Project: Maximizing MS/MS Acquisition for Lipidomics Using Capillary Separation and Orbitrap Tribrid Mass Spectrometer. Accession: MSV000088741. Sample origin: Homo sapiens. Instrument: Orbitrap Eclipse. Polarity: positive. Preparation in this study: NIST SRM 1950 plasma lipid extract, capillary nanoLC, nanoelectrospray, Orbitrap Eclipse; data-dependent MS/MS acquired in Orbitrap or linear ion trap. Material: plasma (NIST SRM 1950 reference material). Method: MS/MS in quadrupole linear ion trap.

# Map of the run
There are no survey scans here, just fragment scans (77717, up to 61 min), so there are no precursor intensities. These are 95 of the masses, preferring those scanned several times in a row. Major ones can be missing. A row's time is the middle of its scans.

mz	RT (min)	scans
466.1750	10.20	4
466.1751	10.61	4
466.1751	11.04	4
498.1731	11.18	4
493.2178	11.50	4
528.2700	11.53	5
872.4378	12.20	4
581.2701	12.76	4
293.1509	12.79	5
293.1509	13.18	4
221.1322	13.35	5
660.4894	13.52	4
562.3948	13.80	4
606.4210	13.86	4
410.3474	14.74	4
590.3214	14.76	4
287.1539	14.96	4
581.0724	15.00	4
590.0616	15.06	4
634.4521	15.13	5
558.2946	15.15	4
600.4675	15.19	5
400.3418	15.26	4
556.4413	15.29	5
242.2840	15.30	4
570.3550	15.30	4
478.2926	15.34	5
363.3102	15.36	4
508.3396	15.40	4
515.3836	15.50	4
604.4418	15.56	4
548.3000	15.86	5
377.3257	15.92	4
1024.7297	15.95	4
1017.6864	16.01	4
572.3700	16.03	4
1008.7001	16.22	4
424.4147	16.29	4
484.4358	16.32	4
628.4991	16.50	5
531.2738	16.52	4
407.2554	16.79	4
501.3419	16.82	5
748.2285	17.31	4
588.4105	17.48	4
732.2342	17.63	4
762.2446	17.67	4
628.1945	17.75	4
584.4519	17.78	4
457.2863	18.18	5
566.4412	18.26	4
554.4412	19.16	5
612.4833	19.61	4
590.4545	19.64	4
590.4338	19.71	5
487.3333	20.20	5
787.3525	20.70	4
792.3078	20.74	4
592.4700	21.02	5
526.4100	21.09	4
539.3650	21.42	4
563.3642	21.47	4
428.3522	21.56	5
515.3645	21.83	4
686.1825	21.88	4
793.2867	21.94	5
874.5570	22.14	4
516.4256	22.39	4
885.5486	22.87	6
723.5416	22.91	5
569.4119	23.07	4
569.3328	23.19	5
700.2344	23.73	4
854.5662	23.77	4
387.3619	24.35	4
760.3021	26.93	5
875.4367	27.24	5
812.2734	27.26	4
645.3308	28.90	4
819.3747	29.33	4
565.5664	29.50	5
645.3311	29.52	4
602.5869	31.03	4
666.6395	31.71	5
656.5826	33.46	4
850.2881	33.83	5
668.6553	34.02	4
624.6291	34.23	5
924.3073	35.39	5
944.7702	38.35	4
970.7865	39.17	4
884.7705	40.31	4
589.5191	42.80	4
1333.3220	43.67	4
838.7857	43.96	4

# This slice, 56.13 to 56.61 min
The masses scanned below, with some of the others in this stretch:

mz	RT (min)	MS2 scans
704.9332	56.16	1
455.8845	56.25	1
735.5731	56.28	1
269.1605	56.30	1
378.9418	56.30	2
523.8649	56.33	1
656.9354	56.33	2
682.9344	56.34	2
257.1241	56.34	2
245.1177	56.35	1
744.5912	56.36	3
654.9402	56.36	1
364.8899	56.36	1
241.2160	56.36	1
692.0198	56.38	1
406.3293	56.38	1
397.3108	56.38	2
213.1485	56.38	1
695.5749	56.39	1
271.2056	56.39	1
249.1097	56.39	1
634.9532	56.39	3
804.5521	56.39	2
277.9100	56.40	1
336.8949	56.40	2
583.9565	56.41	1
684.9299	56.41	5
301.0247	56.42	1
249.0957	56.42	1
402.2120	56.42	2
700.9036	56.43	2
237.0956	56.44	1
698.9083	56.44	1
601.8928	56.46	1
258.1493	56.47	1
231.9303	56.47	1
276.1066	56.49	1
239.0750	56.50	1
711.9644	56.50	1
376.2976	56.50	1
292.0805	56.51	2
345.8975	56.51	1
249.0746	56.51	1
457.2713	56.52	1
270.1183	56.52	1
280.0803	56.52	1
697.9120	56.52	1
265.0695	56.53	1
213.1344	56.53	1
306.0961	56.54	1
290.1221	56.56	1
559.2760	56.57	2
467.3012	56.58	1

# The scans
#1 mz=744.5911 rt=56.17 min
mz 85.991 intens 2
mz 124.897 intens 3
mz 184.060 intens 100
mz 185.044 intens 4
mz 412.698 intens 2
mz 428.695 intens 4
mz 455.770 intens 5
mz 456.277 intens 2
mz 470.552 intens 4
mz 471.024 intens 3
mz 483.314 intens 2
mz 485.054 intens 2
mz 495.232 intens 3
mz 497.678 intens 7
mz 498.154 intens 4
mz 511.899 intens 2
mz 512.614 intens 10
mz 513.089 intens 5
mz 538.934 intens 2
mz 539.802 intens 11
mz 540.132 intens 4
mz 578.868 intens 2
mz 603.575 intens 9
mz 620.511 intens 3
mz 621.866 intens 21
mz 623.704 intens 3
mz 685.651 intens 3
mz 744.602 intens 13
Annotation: Tentative composition C42H83NO7P+.
Peaks:
- m/z 184.060 C8H10NO4+

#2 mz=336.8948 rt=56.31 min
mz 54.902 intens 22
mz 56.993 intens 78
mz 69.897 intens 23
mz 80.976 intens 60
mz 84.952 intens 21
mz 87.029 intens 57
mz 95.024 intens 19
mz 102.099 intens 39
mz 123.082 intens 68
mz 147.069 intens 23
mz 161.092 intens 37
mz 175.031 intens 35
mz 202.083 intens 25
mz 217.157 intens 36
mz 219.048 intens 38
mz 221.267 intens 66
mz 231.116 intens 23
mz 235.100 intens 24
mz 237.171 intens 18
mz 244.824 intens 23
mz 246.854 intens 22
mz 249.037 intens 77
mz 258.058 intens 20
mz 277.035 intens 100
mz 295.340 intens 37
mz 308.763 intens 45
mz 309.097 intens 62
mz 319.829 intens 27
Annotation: No formula scored well. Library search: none.

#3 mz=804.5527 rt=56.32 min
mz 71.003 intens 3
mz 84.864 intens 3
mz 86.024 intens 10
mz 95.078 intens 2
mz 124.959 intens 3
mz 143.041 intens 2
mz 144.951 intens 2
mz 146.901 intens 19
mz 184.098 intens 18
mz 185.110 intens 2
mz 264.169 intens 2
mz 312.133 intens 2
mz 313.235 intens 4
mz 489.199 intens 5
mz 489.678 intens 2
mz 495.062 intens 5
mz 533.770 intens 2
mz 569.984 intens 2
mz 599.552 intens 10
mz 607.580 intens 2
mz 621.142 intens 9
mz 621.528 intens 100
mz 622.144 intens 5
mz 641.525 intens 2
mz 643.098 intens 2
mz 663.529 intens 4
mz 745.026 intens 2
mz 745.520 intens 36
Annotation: Tentative composition C44H80NNaO8P+. Another ion of the same compound would help confirm this.

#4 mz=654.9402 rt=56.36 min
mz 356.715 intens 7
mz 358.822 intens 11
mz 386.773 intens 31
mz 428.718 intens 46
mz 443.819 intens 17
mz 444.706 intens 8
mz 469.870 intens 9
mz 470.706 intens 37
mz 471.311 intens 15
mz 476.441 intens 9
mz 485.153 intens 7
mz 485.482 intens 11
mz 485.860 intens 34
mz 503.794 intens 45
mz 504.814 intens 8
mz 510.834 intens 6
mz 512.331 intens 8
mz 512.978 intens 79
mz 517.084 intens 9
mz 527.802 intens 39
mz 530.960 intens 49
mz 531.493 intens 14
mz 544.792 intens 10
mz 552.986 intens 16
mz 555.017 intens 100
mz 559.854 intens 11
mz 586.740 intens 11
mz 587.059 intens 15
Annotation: Likely inorganic or metal-containing ion. (p = 0.65)

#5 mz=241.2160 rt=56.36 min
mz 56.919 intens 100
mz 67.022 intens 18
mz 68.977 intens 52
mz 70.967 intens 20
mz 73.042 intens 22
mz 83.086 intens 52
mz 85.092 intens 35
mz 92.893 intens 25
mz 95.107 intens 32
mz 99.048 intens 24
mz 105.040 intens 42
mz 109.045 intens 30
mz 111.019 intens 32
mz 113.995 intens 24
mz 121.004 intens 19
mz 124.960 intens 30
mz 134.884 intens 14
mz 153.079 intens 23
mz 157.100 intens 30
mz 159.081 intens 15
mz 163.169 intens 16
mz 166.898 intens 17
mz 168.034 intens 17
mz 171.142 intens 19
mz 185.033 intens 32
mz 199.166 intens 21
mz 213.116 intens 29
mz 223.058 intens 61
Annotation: Tentative composition C15H29O2+. Some main peaks are unassigned, so the spectrum may be mixed.

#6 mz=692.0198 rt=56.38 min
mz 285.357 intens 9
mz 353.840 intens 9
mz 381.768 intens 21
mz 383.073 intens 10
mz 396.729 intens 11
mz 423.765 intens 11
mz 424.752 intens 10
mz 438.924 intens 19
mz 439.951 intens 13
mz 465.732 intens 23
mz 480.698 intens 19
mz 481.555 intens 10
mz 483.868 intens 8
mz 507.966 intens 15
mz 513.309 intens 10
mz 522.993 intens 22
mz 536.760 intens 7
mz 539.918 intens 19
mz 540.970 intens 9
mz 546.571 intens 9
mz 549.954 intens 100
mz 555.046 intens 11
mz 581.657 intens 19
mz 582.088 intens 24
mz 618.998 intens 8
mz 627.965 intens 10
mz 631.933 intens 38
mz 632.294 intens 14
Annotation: Likely inorganic or metal-containing ion. (p = 0.65)

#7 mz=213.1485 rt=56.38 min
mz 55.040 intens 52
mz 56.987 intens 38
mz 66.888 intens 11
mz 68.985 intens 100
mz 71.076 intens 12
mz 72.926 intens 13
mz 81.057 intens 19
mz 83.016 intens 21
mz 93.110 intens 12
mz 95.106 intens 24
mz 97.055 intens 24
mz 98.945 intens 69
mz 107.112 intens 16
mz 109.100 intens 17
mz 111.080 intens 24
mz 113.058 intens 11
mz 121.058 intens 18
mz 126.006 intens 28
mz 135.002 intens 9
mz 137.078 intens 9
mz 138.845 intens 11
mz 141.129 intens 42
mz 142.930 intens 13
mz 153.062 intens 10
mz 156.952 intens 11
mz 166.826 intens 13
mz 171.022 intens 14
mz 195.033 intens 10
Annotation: Tentative composition C12H21O3+. Some main peaks are unassigned, so the spectrum may be mixed.

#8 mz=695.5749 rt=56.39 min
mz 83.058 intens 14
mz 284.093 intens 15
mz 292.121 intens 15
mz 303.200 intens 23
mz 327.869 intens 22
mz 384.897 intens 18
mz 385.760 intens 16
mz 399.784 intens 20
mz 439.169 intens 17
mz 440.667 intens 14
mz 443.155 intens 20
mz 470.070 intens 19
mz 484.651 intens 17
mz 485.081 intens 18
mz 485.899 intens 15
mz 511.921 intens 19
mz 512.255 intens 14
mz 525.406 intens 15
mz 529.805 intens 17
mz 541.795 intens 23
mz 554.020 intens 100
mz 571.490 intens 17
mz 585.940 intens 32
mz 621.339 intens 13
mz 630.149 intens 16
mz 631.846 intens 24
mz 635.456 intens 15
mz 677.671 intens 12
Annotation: Tentative composition C47H76NaO2+. Another ion of the same compound would help confirm this.

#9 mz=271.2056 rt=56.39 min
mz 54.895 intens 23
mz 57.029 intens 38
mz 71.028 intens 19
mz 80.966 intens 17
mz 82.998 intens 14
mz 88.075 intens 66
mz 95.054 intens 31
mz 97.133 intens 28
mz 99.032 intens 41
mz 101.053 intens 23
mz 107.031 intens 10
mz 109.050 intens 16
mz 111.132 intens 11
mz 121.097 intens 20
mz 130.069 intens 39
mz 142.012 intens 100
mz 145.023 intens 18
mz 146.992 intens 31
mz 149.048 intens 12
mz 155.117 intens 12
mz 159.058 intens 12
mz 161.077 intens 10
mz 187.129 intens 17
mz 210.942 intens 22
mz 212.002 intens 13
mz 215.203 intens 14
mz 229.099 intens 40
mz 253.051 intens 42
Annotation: No formula scored well. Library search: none.

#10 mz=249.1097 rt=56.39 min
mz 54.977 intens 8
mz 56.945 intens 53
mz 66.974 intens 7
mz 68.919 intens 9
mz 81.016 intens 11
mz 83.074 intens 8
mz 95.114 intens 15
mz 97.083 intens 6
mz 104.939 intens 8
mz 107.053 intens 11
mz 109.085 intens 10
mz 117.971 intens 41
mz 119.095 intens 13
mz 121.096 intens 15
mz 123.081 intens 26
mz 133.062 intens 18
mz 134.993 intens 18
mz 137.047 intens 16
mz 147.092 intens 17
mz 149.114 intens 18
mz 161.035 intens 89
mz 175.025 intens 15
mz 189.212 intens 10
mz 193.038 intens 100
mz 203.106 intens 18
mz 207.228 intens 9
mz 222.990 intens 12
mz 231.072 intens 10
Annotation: Composition C12H18NaO4+; not identified further. Another ion of the same compound would help confirm this.

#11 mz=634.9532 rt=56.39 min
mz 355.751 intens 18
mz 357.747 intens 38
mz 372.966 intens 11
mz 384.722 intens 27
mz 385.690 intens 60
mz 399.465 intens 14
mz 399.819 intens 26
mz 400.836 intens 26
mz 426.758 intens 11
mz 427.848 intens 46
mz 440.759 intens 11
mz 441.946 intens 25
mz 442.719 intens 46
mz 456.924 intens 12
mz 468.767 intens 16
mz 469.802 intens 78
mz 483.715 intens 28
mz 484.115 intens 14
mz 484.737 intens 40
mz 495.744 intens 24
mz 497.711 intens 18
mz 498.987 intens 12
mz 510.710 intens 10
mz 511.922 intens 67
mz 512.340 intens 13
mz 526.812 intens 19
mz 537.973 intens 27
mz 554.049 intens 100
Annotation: Likely inorganic or metal-containing ion. (p = 0.65)

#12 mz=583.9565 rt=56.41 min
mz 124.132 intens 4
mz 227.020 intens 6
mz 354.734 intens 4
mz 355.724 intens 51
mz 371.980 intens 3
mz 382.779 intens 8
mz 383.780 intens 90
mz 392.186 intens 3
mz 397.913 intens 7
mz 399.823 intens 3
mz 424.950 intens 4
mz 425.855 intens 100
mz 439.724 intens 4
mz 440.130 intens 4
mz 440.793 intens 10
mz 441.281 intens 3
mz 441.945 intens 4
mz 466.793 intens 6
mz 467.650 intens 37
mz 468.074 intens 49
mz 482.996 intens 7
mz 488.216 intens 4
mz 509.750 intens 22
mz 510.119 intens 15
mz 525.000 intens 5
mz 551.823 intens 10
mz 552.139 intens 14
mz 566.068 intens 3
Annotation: Likely inorganic or metal-containing ion. (p = 0.65)

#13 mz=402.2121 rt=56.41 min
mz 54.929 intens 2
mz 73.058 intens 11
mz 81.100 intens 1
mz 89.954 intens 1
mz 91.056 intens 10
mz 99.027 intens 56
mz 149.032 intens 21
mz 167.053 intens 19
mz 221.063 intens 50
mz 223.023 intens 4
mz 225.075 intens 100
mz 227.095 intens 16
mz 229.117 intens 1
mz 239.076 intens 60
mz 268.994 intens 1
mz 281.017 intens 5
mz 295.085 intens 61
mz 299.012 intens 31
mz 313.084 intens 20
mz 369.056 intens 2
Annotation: Likely siloxane background ion. A better scan would help confirm this. (p = 0.93)

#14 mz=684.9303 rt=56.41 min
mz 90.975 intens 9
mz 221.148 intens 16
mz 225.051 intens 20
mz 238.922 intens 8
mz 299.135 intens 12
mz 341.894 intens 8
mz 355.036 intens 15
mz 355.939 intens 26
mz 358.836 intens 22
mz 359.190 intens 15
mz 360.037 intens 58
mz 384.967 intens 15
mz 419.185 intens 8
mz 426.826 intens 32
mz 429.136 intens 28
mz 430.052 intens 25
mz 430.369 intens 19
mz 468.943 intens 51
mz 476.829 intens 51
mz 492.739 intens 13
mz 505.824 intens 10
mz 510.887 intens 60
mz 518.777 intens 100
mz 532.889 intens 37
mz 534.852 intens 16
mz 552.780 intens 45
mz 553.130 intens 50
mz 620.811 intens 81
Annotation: Likely inorganic or metal-containing ion. (p = 0.65)

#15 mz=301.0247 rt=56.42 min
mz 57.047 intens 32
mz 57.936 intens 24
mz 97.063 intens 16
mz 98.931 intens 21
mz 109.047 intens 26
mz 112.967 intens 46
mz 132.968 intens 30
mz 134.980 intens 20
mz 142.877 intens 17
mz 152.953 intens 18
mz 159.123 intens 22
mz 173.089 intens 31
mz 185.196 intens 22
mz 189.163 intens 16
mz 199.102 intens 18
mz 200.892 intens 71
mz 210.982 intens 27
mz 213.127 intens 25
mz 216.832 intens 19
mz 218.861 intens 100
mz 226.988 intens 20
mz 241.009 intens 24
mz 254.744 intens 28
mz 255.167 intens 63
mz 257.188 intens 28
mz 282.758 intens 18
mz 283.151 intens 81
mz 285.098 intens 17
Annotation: No formula scored well. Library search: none.

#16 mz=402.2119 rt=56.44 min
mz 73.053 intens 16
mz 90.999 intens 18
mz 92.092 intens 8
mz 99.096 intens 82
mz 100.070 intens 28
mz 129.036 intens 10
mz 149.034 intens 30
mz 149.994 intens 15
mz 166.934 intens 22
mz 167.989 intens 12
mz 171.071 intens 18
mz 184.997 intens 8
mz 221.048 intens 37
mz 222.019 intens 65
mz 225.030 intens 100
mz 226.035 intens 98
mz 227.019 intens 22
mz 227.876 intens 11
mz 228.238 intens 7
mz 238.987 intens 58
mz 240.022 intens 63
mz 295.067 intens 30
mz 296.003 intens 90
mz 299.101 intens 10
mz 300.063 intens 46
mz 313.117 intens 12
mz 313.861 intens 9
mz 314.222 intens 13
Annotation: Likely siloxane background ion. A better scan would help confirm this. (p = 0.93)

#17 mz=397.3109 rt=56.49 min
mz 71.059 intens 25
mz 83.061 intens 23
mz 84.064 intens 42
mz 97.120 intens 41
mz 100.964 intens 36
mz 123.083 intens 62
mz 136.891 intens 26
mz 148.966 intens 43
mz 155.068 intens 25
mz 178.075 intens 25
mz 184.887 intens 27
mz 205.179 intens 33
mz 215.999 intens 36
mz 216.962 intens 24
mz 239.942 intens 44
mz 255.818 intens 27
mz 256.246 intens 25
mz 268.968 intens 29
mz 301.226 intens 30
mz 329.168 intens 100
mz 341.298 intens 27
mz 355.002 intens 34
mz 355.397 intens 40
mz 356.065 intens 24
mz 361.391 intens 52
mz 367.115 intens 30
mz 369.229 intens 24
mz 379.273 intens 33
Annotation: No formula scored well. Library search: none.

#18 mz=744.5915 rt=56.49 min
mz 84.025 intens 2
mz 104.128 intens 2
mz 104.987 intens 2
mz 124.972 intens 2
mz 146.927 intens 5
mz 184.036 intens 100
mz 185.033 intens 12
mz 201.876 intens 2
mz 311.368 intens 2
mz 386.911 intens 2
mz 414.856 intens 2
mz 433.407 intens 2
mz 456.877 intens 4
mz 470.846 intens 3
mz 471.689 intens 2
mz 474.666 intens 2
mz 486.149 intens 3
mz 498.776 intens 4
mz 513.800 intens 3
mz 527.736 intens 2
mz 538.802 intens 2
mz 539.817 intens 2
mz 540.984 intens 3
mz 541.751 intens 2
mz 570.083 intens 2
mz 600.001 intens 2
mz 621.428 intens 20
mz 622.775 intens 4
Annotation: Tentative composition C42H83NO7P+. Another ion of the same compound would help confirm this. (p = 0.75).
Peaks:
- m/z 184.036 C4H11NO5P+

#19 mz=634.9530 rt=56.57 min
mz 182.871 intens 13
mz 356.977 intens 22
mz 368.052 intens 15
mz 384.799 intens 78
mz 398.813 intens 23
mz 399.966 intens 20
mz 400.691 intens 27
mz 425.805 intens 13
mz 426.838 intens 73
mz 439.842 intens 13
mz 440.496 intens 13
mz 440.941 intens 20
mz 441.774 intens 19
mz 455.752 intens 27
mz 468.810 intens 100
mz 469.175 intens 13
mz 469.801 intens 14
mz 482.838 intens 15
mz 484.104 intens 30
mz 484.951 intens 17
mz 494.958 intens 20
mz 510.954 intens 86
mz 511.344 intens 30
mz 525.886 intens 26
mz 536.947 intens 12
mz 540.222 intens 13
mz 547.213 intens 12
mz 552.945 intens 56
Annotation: Likely inorganic or metal-containing ion. (p = 0.65)

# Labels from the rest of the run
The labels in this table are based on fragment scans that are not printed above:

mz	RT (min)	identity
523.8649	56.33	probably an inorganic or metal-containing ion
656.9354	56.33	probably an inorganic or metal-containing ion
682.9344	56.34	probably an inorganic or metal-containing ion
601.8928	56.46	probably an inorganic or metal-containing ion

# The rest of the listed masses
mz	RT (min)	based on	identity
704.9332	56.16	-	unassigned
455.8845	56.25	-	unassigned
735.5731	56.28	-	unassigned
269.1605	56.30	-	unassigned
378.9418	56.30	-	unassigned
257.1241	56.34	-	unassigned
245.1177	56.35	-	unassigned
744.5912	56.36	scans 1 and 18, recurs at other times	tentatively C42H83NO7P+ (perhaps background, or a peak's tail)
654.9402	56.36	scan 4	probably an inorganic or metal-containing ion
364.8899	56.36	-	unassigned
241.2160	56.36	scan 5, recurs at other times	tentatively C15H29O2+ (the spectrum may be mixed) (perhaps background, or a peak's tail)
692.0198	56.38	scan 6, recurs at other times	probably an inorganic or metal-containing ion (perhaps background, or a peak's tail)
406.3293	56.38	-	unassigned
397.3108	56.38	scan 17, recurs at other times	unassigned (perhaps background, or a peak's tail)
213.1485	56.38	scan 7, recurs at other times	tentatively C12H21O3+ (the spectrum may be mixed) (perhaps background, or a peak's tail)
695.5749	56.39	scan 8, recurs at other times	tentatively C47H76NaO2+ (perhaps background, or a peak's tail)
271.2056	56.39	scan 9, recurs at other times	unassigned (perhaps background, or a peak's tail)
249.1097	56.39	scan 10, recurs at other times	probably C12H18NaO4+ (perhaps background, or a peak's tail)
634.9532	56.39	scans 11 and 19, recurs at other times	probably an inorganic or metal-containing ion (perhaps background, or a peak's tail)
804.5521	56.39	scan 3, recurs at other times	tentatively C44H80NNaO8P+ (perhaps background, or a peak's tail)
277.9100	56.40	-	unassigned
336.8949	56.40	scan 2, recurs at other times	unassigned (perhaps background, or a peak's tail)
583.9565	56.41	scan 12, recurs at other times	probably an inorganic or metal-containing ion (perhaps background, or a peak's tail)
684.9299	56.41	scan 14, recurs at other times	probably an inorganic or metal-containing ion (perhaps background, or a peak's tail)
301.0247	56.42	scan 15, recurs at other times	unassigned (perhaps background, or a peak's tail)
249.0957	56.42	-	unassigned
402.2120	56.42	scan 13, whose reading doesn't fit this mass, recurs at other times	unassigned (perhaps background, or a peak's tail)
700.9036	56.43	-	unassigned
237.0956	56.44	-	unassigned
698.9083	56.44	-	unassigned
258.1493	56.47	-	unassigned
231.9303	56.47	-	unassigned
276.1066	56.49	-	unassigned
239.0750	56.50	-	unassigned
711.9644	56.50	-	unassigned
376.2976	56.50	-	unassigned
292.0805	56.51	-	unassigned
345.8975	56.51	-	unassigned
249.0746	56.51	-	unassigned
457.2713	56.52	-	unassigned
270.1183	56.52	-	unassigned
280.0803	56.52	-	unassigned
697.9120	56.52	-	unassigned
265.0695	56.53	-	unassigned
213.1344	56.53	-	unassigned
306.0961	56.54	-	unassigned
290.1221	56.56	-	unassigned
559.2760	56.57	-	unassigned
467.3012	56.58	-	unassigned